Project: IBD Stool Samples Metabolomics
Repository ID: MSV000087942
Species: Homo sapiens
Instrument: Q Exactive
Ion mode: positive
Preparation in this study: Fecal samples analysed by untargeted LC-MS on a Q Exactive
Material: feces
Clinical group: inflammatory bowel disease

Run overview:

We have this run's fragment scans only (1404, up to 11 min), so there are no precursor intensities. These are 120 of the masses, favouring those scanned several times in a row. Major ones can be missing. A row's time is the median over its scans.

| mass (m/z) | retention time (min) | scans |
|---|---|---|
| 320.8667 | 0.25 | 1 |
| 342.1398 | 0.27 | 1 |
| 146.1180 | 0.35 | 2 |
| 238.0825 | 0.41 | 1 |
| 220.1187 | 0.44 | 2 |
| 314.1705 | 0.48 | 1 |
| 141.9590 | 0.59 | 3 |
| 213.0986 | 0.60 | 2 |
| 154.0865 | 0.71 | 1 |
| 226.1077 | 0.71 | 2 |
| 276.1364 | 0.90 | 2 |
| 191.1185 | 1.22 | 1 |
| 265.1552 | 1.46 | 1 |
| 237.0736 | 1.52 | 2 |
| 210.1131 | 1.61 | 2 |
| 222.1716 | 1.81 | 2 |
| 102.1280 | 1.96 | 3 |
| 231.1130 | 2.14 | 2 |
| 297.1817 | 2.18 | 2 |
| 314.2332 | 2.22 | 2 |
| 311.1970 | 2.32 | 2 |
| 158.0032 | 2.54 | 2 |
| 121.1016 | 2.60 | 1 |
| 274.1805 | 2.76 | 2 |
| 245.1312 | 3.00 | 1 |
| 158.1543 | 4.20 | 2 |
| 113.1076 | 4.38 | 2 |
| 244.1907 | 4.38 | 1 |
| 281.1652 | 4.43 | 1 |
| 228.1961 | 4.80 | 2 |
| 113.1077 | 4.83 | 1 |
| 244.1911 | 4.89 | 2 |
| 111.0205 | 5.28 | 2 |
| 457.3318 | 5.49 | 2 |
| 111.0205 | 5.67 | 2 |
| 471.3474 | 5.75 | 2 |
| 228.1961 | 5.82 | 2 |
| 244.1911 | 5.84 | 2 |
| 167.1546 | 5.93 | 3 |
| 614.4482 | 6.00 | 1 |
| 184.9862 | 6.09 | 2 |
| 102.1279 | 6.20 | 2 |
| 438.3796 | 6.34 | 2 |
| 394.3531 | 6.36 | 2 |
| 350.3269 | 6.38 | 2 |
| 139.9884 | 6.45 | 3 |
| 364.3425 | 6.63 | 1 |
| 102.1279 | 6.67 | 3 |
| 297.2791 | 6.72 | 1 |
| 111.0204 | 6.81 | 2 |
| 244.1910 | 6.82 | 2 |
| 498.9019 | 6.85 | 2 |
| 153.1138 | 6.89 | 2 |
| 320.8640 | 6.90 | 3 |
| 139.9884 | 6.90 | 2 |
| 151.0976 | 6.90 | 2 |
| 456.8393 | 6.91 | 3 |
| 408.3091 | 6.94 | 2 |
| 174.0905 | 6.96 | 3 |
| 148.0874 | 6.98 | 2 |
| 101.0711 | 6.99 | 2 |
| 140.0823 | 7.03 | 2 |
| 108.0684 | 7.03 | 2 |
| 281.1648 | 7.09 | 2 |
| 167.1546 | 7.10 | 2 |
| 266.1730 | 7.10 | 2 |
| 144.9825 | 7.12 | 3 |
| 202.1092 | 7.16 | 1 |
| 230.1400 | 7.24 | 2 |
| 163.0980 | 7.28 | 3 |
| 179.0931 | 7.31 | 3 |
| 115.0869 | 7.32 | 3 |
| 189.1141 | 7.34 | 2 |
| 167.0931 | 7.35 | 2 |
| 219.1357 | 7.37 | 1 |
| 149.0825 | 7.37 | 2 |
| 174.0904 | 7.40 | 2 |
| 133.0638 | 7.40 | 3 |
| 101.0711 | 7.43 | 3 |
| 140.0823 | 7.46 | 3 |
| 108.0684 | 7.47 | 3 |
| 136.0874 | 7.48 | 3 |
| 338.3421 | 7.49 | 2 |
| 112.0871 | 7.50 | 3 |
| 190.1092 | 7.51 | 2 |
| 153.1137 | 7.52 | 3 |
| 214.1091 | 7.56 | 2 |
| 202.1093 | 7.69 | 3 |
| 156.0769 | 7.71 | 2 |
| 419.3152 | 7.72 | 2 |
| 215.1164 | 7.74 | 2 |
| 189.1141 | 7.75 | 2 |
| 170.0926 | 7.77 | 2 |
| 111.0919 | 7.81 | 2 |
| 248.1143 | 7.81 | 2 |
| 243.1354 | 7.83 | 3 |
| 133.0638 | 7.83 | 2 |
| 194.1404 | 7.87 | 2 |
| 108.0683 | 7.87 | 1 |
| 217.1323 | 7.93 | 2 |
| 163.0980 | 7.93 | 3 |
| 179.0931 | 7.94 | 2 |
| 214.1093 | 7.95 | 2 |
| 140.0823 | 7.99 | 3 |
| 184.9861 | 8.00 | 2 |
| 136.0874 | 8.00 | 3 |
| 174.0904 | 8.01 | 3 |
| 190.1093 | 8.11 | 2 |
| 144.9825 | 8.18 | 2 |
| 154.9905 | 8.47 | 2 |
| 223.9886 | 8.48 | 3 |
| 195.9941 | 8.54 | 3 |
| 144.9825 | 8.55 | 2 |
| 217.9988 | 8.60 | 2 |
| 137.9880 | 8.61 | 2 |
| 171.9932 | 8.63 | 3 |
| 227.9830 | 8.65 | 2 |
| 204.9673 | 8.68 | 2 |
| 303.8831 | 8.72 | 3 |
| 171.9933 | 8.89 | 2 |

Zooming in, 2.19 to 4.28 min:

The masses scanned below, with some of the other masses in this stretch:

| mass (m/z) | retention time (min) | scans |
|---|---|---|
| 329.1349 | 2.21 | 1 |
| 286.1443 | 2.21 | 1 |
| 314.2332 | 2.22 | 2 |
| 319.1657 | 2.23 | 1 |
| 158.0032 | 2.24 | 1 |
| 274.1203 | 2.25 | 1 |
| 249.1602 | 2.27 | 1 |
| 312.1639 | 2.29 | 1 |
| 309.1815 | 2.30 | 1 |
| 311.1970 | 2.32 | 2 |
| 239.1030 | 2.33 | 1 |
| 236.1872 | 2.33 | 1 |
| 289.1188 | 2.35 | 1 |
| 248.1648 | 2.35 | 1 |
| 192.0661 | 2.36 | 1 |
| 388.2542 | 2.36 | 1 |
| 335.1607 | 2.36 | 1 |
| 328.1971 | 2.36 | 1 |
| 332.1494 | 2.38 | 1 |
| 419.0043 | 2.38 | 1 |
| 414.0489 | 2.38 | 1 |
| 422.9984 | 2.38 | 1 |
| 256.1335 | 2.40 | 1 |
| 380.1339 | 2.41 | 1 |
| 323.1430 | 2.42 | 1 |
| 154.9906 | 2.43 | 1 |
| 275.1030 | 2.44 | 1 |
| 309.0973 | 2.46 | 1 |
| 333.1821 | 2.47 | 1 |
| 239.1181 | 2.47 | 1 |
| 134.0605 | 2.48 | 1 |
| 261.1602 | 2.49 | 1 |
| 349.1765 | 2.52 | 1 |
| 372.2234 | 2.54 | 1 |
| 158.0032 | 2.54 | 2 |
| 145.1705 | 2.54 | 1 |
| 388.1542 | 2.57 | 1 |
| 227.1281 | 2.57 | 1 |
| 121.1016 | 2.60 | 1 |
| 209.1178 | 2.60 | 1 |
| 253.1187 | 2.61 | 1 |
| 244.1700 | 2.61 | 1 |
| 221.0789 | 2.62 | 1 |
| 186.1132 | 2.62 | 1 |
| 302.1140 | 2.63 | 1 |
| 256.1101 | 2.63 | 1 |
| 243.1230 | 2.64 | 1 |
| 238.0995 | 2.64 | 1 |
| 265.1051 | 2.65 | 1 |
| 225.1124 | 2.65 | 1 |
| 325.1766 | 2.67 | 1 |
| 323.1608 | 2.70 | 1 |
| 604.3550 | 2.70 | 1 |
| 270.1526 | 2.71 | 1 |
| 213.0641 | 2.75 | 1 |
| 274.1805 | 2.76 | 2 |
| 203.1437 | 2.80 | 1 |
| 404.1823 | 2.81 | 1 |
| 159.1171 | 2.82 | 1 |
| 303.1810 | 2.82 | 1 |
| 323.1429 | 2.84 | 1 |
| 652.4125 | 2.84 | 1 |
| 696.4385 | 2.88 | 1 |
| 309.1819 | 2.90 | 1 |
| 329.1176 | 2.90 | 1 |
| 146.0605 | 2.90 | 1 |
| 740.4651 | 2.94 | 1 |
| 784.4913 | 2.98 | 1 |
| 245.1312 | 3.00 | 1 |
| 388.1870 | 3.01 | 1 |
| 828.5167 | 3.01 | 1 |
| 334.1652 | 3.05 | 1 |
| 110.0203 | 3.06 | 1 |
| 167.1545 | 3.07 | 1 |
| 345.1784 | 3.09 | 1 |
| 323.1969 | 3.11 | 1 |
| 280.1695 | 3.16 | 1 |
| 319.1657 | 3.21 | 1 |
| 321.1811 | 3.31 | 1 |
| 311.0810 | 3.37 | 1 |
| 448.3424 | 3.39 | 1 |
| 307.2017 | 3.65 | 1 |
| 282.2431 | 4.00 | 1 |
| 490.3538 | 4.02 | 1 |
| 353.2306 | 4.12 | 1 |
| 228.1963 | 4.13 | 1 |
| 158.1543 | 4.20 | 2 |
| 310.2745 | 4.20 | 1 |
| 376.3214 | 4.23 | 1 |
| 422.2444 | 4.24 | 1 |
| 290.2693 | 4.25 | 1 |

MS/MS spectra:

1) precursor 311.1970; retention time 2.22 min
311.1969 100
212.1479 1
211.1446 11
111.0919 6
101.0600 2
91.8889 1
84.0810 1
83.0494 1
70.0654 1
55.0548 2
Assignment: Ion formula probably C16H27N2O4+. A better scan would help confirm this.
Fragment ions:
  55.0548 C4H7+
  70.0654 C4H8N+
  83.0494 C5H7O+
  84.0810 C5H10N+
  101.0600 C5H9O2+
  111.0919 C6H11N2+
  211.1446 C11H19N2O2+ (C5H8O2 lost)
  311.1969 C16H27N2O4+ precursor

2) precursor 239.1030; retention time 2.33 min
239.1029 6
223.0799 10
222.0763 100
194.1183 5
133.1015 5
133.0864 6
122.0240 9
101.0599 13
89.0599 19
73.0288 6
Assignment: Ion formula C11H15N2O4+; adduct and structure open.
Fragment ions:
  73.0288 C3H5O2+ (C8H10N2O2 lost)
  89.0599 C4H9O2+ (C7H6N2O2 lost)
  101.0599 C5H9O2+ (C6H6N2O2 lost)
  122.0240 C6H4NO2+ (C5H11NO2 lost)
  133.1015 C10H13+ (CH2N2O4 lost)
  222.0763 C11H12NO4+ (NH3 lost)
  239.1029 C11H15N2O4+ precursor

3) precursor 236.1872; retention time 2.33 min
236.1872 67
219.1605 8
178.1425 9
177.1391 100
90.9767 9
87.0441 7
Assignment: Ion formula probably C12H22N5+. This spectrum alone may not be enough to confirm it.
Fragment ions:
  177.1391 C11H17N2+ (CH5N3 lost)
  219.1605 C12H19N4+ (NH3 lost)
  236.1872 C12H22N5+ precursor

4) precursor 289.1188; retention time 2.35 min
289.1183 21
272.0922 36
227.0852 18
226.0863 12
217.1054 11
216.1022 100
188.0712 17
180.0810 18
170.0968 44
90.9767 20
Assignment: Ion formula C15H17N2O4+; adduct and structure open. Likely class: Harmala alkaloids.
Fragment ions:
  170.0968 C12H12N+ (C3H5NO4 lost)
  180.0810 C13H10N+ (C2H7NO4 lost)
  188.0712 C11H10NO2+ (C4H7NO2 lost)
  216.1022 C13H14NO2+ (C2H3NO2 lost)
  226.0863 C14H12NO2+ (CH5NO2 lost)
  272.0922 C15H14NO4+ (NH3 lost)
  289.1183 C15H17N2O4+ precursor

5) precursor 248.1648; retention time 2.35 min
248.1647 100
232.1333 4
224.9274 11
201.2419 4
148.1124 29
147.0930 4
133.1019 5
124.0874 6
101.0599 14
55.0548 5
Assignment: Ion formula C15H22NO2+; adduct and structure open.
Fragment ions:
  55.0548 C4H7+ (C11H15NO2 lost)
  101.0599 C5H9O2+ (C10H13N lost)
  133.1019 C10H13+ (C5H9NO2 lost)
  148.1124 C10H14N+ (C5H8O2 lost)
  232.1333 C14H18NO2+ (CH4 lost)
  248.1647 C15H22NO2+ precursor

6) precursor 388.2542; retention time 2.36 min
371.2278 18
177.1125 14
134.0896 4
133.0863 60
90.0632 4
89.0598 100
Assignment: C16H34O9, seen as [M+NH4]+; assigned to Octaethylene glycol, OCCOCCOCCOCCOCCOCCOCCOCCO. Likely class: Organooxygen compounds.
Structure candidates for C16H34O9 [M+NH4]+, most likely first:
  Octaethylene glycol, OCCOCCOCCOCCOCCOCCOCCOCCO (90%)
  none of these (10%)
Fragment ions:
  89.0598 C4H9O2+ (*CCOCCO)
  133.0863 C6H13O3+ (*CCOCCOCCO)
  177.1125 C8H17O4+ (*CCOCCOCCOCCO)
  371.2278 C16H35O9+ (NH3 lost)

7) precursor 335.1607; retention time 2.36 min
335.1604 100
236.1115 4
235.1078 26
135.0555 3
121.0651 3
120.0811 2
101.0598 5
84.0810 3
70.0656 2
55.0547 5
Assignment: Ion formula probably C17H23N2O5+. A better scan would help confirm this.
Fragment ions:
  55.0547 C4H7+
  70.0656 C4H8N+
  84.0810 C5H10N+
  101.0598 C5H9O2+
  120.0811 C8H10N+
  121.0651 C8H9O+
  135.0555 C7H7N2O+
  235.1078 C12H15N2O3+ (C5H8O2 lost)
  335.1604 C17H23N2O5+ precursor

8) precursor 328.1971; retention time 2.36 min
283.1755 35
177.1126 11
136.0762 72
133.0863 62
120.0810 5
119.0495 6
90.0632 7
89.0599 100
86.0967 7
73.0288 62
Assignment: Ion formula C13H30NO8+; adduct and structure open. Likely class: Carboxylic acids and derivatives.
Fragment ions:
  73.0288 C3H5O2+
  89.0599 C4H9O2+
  119.0495 C8H7O+
  133.0863 C6H13O3+ (C7H17NO5 lost)
  177.1126 C8H17O4+ (C5H13NO4 lost)
  283.1755 C12H27O7+ (CH3NO lost)

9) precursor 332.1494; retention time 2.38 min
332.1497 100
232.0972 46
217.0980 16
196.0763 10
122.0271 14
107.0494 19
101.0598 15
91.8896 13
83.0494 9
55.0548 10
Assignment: By mass alone: 107.0494 C7H7O+, 101.0598 C5H9O2+, 83.0494 C5H7O+, 55.0548 C4H7+.

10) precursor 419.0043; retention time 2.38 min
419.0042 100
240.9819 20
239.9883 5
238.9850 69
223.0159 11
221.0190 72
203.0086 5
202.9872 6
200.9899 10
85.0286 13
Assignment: Likely Sucralose, OCC1OC(OC2(CCl)OC(CCl)C(O)C2O)C(O)C(O)C1Cl or a close isomer (C12H19Cl3O8, [M+Na]+). Likely class: Organooxygen compounds.
Fragment ions:
  85.0286 C4H5O2+
  203.0086 C6H9ClNaO4+
  221.0190 C6H11ClNaO5+ (C6H8Cl2O3 lost)
  223.0159 C11H8ClO3+
  238.9850 C6H10Cl2NaO4+ (C6H9ClO4 lost)
  240.9819 C11H7Cl2O2+
  419.0042 C12H19Cl3NaO8+ precursor

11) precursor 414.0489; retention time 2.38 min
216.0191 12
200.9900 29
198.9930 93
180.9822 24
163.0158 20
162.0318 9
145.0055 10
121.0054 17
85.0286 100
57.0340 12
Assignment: Comes out with scan 10, and the two masses fit one molecule, C12H19Cl3O8, as [M+Na]+ there and [M+NH4]+ here. [M+NH4]+ of C12H19Cl3O8. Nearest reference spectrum Sucralose, OCC1OC(OC2(CCl)OC(CCl)C(O)C2O)C(O)C(O)C1Cl; the fit is partial, so an isomer is as likely. Class: Organic oxygen compounds / Organooxygen compounds.
Fragment ions:
  85.0286 C4H5O2+
  121.0054 C4H6ClO2+
  145.0055 C6H6ClO2+
  162.0318 C6H9ClNO2+
  163.0158 C6H8ClO3+
  180.9822 C6H7Cl2O2+
  198.9930 C6H9Cl2O3+

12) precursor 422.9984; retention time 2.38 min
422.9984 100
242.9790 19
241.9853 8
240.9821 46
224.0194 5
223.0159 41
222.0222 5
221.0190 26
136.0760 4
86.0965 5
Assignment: By mass alone: 136.0760 C8H10NO+, 86.0965 C5H12N+.

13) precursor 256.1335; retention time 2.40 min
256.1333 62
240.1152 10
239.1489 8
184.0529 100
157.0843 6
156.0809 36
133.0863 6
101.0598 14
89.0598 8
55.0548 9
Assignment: Ion C16H18NO2+, likely [M+H]+ of C16H17NO2; structure open.
Structure candidates for C16H19NO3 [M+H-H2O]+, most likely first:
  O-Desmethyl Galanthamine, CN1CCC23C=CC(O)CC2Oc2c(O)ccc(c23)C1 (13%)
  none of these (87%)
Fragment ions:
  55.0548 C4H7+
  101.0598 C5H9O2+ (C11H9N lost)
  156.0809 C11H10N+ (C5H8O2 lost)
  184.0529 C12H8O2+•
  256.1333 C16H18NO2+ precursor

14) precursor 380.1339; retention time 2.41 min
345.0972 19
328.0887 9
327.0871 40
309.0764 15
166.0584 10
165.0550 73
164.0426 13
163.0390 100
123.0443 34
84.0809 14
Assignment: Ion C18H22NO8+, likely [M+NH4]+ of C18H18O8; structure open.
Fragment ions:
  123.0443 C7H7O2+
  163.0390 C9H7O3+
  165.0550 C9H9O3+
  309.0764 C18H13O5+
  327.0871 C18H15O6+ (2 H2O + NH3 lost)
  345.0972 C18H17O7+ (H2O + NH3 lost)

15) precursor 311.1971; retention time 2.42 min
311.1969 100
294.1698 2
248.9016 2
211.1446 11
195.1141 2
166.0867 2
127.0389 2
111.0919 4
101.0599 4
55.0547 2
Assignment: Ion C16H27N2O4+, likely [M+H]+ of C16H26N2O4; structure open.
Fragment ions:
  55.0547 C4H7+
  101.0599 C5H9O2+
  111.0919 C6H11N2+
  127.0389 C6H7O3+ (C10H20N2O lost)
  166.0867 C9H12NO2+ (C7H15NO2 lost)
  195.1141 C10H15N2O2+ (C6H12O2 lost)
  211.1446 C11H19N2O2+ (C5H8O2 lost)
  294.1698 C16H24NO4+ (NH3 lost)
  311.1969 C16H27N2O4+ precursor

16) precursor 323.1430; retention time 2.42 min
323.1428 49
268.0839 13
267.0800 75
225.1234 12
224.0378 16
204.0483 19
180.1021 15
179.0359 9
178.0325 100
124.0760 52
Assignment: Ion C16H23N2O3S+, likely [M+H]+ of C16H22N2O3S; structure open. A better scan would help confirm this.
Fragment ions:
  124.0760 C7H10NO+ (C9H13NO2S lost)
  178.0325 C9H8NOS+ (C7H15NO2 lost)
  180.1021 C10H14NO2+ (C6H9NOS lost)
  204.0483 C11H10NOS+ (C5H13NO2 lost)
  224.0378 C10H10NO3S+ (C6H13N lost)
  225.1234 C11H17N2O3+ (C5H6S lost)
  267.0800 C12H15N2O3S+ (C4H8 lost)
  323.1428 C16H23N2O3S+ precursor

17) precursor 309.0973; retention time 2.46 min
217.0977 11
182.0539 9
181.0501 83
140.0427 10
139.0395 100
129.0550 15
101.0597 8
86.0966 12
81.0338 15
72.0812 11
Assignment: By mass alone: 139.0395 C7H7O3+, 129.0550 C6H9O3+, 101.0597 C5H9O2+, 86.0966 C5H12N+, 81.0338 C5H5O+, 72.0812 C4H10N+.

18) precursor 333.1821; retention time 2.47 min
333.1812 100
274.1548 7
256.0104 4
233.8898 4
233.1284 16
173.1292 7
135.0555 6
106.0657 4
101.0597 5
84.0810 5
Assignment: By mass alone: 173.1292 C8H17N2O2+, 106.0657 C7H8N+, 101.0597 C5H9O2+, 84.0810 C5H10N+. Possible markers: 84.0810 (lysine or pipecolate immonium).

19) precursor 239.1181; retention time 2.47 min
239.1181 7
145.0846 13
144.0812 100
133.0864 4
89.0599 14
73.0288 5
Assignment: Ion C15H15N2O+, likely [M+H]+ of C15H14N2O; structure open. A better scan would help confirm this.
Fragment ions:
  144.0812 C10H10N+ (C5H5NO lost)
  239.1181 C15H15N2O+ precursor

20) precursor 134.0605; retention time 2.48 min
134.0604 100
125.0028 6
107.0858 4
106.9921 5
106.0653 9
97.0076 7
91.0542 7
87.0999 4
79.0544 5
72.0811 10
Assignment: Ion formula C8H8NO+; adduct and structure open.

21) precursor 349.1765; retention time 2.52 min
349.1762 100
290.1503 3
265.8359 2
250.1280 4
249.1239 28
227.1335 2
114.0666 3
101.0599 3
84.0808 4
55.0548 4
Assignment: Ion formula probably C18H25N2O5+. A better scan would help confirm this.
Fragment ions:
  55.0548 C4H7+
  84.0808 C5H10N+
  101.0599 C5H9O2+
  249.1239 C13H17N2O3+ (C5H8O2 lost)
  349.1762 C18H25N2O5+ precursor

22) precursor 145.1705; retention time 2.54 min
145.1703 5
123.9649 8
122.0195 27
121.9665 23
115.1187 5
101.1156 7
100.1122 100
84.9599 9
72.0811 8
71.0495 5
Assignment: Ion C8H21N2+, likely [M+H]+ of C8H20N2; structure open. Likely class: Organonitrogen compounds.
Structure candidates for C8H20N2 [M+H]+, most likely first:
  N,N'-diethylbutane-1,4-diamine, CCNCCCCNCC (32%)
  none of these (68%)
Fragment ions:
  72.0811 C4H10N+ (C4H11N lost)
  100.1122 C6H14N+ (C2H7N lost)
  145.1703 C8H21N2+ precursor

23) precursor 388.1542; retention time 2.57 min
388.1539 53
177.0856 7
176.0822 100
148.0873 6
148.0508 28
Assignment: [M+H]+ of C19H22ClN5O2; best candidate, uncertain: 4'-hydroxytrazodone, O=c1n(CCCN2CCN(c3ccc(O)c(Cl)c3)CC2)nc2ccccn12. Likely class: Diazinanes.
Structure candidates for C19H22ClN5O2 [M+H]+, most likely first:
  4'-hydroxytrazodone, O=c1n(CCCN2CCN(c3ccc(O)c(Cl)c3)CC2)nc2ccccn12 (63%)
  O=c1n(CCC[N+]2([O-])CCN(c3cccc(Cl)c3)CC2)nc2ccccn12 (4%)
  none of these (33%)
Fragment ions:
  148.0508 C7H6N3O+
  148.0873 C8H10N3+
  176.0822 C9H10N3O+
  388.1539 C19H23ClN5O2+ precursor

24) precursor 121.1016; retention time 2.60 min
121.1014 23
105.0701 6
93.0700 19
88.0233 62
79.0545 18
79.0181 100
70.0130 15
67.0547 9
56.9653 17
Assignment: Ion formula C9H13+; adduct and structure open. Possibly formed in the source. Much of the strong signal is not assigned to this ion.

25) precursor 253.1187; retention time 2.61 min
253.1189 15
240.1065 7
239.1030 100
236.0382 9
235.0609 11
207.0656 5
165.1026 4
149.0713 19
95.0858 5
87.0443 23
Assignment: Ion C12H17N2O4+, likely [M+H]+ of C12H16N2O4; structure open.
Fragment ions:
  87.0443 C4H7O2+ (C8H10N2O2 lost)
  95.0858 C7H11+ (C5H6N2O4 lost)
  149.0713 C8H9N2O+ (C4H8O3 lost)
  165.1026 C9H13N2O+ (C3H4O3 lost)
  207.0656 C11H11O4+ (CH6N2 lost)
  239.1030 C11H15N2O4+ (CH2 lost)
  253.1189 C12H17N2O4+ precursor

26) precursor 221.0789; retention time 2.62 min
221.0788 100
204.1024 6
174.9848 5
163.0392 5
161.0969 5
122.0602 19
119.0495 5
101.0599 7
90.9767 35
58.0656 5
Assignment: Ion formula probably C10H14NaO4+. This spectrum alone may not be enough to confirm it.

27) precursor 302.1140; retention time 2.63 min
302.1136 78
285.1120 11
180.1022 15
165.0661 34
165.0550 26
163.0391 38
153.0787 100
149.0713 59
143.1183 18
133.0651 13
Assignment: Ion C15H16N3O4+, likely [M+H]+ of C15H15N3O4; structure open.
Structure candidates for C15H15N3O4 [M+H]+, most likely first:
  Cc1ncc(CO)c(C=NNc2ccc(C(=O)O)cc2)c1O (53%)
  Cc1ncc(CO)c(C=NN=Cc2ccc(O)c(O)c2)c1O (8%)
  none of these (39%)
Fragment ions:
  133.0651 C9H9O+ (C6H7N3O3 lost)
  149.0713 C8H9N2O+ (C7H7NO3 lost)
  153.0787 C8H11NO2+•
  163.0391 C9H7O3+ (C6H9N3O lost)
  165.0550 C9H9O3+ (C6H7N3O lost)
  165.0661 C8H9N2O2+ (C7H7NO2 lost)
  285.1120 C15H15N3O3+•
  302.1136 C15H16N3O4+ precursor

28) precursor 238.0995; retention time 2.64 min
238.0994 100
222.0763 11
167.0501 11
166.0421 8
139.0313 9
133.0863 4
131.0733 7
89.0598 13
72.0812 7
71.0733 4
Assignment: Ion formula C13H17ClNO+; adduct and structure open.
Fragment ions:
  72.0812 C4H10N+ (C9H7ClO lost)
  131.0733 C9H9N+•
  139.0313 C8H8Cl+ (C5H9NO lost)
  166.0421 C9H9ClN+ (C4H8O lost)
  167.0501 C9H10ClN+•
  238.0994 C13H17ClNO+ precursor

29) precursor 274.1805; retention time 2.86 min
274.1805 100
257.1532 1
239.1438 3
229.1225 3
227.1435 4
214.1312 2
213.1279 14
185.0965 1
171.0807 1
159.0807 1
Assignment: Ion formula C17H24NO2+; adduct and structure open.
Fragment ions:
  159.0807 C11H11O+ (C6H13NO lost)
  171.0807 C12H11O+ (C5H13NO lost)
  185.0965 C13H13O+ (C4H11NO lost)
  213.1279 C15H17O+ (C2H7NO lost)
  227.1435 C16H19O+ (CH5NO lost)
  229.1225 C15H17O2+ (C2H7N lost)
  239.1438 C17H19O+ (H2O + NH3 lost)
  257.1532 C17H21O2+ (NH3 lost)
  274.1805 C17H24NO2+ precursor

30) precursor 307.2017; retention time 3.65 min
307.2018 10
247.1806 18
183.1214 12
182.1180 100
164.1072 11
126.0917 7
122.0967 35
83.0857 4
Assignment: Ion formula probably C17H27N2O3+.
Fragment ions:
  83.0857 C6H11+
  122.0967 C8H12N+ (C9H15NO3 lost)
  126.0917 C7H12NO+ (C10H15NO2 lost)
  164.1072 C10H14NO+ (C7H13NO2 lost)
  182.1180 C10H16NO2+ (C7H11NO lost)
  247.1806 C15H23N2O+ (C2H4O2 lost)
  307.2018 C17H27N2O3+ precursor

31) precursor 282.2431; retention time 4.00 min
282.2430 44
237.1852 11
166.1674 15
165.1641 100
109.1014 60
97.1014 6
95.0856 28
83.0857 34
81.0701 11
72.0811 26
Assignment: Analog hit: dicyclomine | CCN(CC)CCOC(=O)C1(C2CCCCC2)CCCCC1 | [M+H]+ | delta -28.0313 | -C2H4. 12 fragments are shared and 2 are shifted. Likely C17H31NO2, observed as [M+H]+. Treat the relationship as a lead only.
Fragment ions:
  72.0811 C4H10N+
  81.0701 C6H9+
  83.0857 C6H11+ (C11H21NO2 lost)
  95.0856 C7H11+ (C10H21NO2 lost)
  97.1014 C7H13+ (C10H19NO2 lost)
  109.1014 C8H13+ (C9H19NO2 lost)
  165.1641 C12H21+ (C5H11NO2 lost)
  237.1852 C15H25O2+ (C2H7N lost)
  282.2430 C17H32NO2+ precursor

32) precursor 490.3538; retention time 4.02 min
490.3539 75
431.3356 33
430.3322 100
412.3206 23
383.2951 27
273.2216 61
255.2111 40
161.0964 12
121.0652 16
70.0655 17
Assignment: Ion formula C29H48NO5+; adduct and structure open.
Fragment ions:
  70.0655 C4H8N+
  121.0652 C8H9O+
  161.0964 C11H13O+
  255.2111 C19H27+
  273.2216 C19H29O+
  383.2951 C26H39O2+ (C3H9NO3 lost)
  412.3206 C27H42NO2+ (C2H6O3 lost)
  430.3322 C27H44NO3+ (C2H4O2 lost)
  490.3539 C29H48NO5+ precursor

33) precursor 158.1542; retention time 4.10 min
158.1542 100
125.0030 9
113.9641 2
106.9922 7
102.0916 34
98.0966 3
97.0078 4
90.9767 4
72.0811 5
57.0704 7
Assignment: Ion formula C9H20NO+; adduct and structure open.
Fragment ions:
  57.0704 C4H9+ (C5H11NO lost)
  72.0811 C4H10N+ (C5H10O lost)
  98.0966 C6H12N+ (C3H8O lost)
  102.0916 C5H12NO+ (C4H8 lost)
  158.1542 C9H20NO+ precursor

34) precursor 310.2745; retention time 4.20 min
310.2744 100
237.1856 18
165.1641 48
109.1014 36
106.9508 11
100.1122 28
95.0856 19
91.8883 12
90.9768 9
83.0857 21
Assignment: Ion formula C19H36NO2+; adduct and structure open.
Fragment ions:
  83.0857 C6H11+
  95.0856 C7H11+
  100.1122 C6H14N+
  109.1014 C8H13+
  165.1641 C12H21+ (C7H15NO2 lost)
  237.1856 C15H25O2+ (C4H11N lost)
  310.2744 C19H36NO2+ precursor

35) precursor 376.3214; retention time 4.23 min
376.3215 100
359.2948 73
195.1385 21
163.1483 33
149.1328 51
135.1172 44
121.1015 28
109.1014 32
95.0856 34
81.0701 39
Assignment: Ion formula C24H42NO2+; adduct and structure open.
Fragment ions:
  81.0701 C6H9+
  95.0856 C7H11+
  109.1014 C8H13+
  121.1015 C9H13+
  135.1172 C10H15+
  149.1328 C11H17+
  163.1483 C12H19+
  195.1385 C12H19O2+ (C12H23N lost)
  359.2948 C24H39O2+ (NH3 lost)
  376.3215 C24H42NO2+ precursor

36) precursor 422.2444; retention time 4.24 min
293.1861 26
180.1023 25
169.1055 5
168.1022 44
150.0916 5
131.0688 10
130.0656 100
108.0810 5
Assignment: Ion C25H32N3O3+, likely [M+H]+ of C25H31N3O3; structure open.
Fragment ions:
  108.0810 C7H10N+
  130.0656 C9H8N+
  150.0916 C9H12NO+
  168.1022 C9H14NO2+
  180.1023 C10H14NO2+
  293.1861 C16H25N2O3+ (C9H7N lost)

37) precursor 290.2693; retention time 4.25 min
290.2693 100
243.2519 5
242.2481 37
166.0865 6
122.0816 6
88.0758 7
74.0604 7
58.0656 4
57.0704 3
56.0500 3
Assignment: Ion formula C16H36NO3+; adduct and structure open. Likely class: Organonitrogen compounds.
Fragment ions:
  56.0500 C3H6N+
  57.0704 C4H9+
  58.0656 C3H8N+
  74.0604 C3H8NO+
  88.0758 C4H10NO+
  122.0816 C4H12NO3+ (C12H24 lost)
  242.2481 C15H32NO+ (CH4O2 lost)
  290.2693 C16H36NO3+ precursor

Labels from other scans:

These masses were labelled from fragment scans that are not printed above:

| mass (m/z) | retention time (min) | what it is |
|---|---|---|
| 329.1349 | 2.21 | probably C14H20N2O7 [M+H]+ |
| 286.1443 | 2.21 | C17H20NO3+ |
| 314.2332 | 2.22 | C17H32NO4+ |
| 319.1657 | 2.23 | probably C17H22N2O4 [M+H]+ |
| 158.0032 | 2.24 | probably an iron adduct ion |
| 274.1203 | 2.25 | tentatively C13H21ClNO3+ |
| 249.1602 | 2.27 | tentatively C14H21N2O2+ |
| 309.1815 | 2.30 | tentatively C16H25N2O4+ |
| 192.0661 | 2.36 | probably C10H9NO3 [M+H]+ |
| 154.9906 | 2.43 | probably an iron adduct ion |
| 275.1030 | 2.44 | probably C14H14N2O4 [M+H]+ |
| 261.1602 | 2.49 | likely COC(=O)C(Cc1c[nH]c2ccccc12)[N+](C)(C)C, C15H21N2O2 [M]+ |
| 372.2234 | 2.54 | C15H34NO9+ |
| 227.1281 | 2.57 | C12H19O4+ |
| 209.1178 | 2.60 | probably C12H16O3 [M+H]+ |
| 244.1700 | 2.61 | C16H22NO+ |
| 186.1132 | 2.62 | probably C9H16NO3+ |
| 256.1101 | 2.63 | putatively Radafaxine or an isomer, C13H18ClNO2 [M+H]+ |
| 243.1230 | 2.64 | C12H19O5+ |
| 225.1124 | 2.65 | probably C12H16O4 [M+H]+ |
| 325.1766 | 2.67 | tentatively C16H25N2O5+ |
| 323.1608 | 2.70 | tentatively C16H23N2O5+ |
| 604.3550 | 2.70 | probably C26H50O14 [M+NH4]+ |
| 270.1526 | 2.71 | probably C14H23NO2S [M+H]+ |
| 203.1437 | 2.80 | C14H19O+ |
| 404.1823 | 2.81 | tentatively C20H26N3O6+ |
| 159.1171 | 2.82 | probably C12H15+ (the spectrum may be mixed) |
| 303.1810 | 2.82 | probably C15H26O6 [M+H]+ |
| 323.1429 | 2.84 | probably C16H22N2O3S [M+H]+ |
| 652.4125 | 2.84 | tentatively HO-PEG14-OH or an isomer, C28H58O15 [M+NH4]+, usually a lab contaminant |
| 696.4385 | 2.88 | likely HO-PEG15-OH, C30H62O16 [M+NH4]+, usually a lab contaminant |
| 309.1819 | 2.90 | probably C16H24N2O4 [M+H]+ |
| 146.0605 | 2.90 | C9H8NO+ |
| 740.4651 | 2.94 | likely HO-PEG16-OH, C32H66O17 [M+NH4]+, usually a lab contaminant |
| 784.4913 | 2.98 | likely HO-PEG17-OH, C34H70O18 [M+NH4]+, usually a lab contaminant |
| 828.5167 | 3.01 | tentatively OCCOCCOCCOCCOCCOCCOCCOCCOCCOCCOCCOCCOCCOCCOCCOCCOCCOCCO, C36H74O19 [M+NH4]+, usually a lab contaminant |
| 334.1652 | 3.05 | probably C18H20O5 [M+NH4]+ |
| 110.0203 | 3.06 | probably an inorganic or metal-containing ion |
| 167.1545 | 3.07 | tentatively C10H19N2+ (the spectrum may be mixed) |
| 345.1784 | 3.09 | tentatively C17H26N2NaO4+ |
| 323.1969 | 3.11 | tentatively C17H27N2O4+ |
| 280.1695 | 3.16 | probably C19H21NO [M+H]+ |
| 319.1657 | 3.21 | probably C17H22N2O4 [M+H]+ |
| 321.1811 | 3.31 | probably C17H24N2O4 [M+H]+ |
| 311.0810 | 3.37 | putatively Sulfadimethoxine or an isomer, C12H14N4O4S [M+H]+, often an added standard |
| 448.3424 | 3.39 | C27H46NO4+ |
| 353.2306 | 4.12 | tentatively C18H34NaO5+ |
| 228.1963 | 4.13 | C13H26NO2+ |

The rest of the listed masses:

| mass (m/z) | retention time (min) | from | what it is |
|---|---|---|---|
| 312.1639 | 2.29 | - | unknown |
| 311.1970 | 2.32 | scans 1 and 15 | probably C16H26N2O4 [M+H]+ |
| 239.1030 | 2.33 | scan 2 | C11H15N2O4+ |
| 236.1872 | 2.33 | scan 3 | tentatively C12H22N5+ |
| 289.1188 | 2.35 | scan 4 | C15H17N2O4+ |
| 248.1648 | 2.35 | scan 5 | C15H22NO2+ |
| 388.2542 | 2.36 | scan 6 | Octaethylene glycol, C16H34O9 [M+NH4]+, usually a lab contaminant |
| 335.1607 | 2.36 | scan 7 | tentatively C17H23N2O5+ |
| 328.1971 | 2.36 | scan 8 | C13H30NO8+ |
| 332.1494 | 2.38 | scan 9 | unknown |
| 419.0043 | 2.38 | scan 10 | likely Sucralose or an isomer, C12H19Cl3O8 [M+Na]+ |
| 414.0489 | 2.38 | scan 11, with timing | probably [M+NH4]+ of the molecule that gives 419.0043 (likely Sucralose or an isomer) |
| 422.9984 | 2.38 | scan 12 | unknown |
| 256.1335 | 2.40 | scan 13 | probably C16H17NO2 [M+H]+ |
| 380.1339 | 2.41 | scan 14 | probably C18H18O8 [M+NH4]+ |
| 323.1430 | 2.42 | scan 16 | probably C16H22N2O3S [M+H]+ |
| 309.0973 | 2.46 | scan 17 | unknown |
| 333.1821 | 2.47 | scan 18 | unknown |
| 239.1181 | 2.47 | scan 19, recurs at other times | probably C15H14N2O [M+H]+ (perhaps background, or a peak's tail) |
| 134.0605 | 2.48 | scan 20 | probably C8H8NO+ |
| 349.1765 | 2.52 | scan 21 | tentatively C18H25N2O5+ |
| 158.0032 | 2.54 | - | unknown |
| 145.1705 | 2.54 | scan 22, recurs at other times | probably C8H20N2 [M+H]+ (perhaps background, or a peak's tail) |
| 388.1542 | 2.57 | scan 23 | tentatively 4'-hydroxytrazodone, C19H22ClN5O2 [M+H]+ |
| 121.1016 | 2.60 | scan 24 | probably C9H13+ (the spectrum may be mixed) |
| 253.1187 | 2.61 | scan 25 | probably C12H16N2O4 [M+H]+ |
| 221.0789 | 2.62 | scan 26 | tentatively C10H14NaO4+ |
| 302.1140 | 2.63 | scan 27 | probably C15H15N3O4 [M+H]+ |
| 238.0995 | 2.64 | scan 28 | C13H17ClNO+ |
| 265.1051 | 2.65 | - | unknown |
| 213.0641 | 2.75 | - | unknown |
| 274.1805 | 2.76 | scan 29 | C17H24NO2+ |
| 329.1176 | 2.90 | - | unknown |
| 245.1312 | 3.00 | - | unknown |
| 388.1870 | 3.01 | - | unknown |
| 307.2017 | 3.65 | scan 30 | tentatively C17H27N2O3+ |
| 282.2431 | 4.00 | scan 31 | probably C17H31NO2 [M+H]+ |
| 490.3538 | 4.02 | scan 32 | C29H48NO5+ |
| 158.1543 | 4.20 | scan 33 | C9H20NO+ |
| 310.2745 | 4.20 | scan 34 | C19H36NO2+ |
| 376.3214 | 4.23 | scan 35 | C24H42NO2+ |
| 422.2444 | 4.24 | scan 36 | probably C25H31N3O3 [M+H]+ |
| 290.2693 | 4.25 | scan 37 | C16H36NO3+ |

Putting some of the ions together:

- At 2.38 min, 2 masses probably come from one molecule, likely Sucralose or an isomer (C12H19Cl3O8): 419.0043 [M+Na]+ and 414.0489 [M+NH4]+.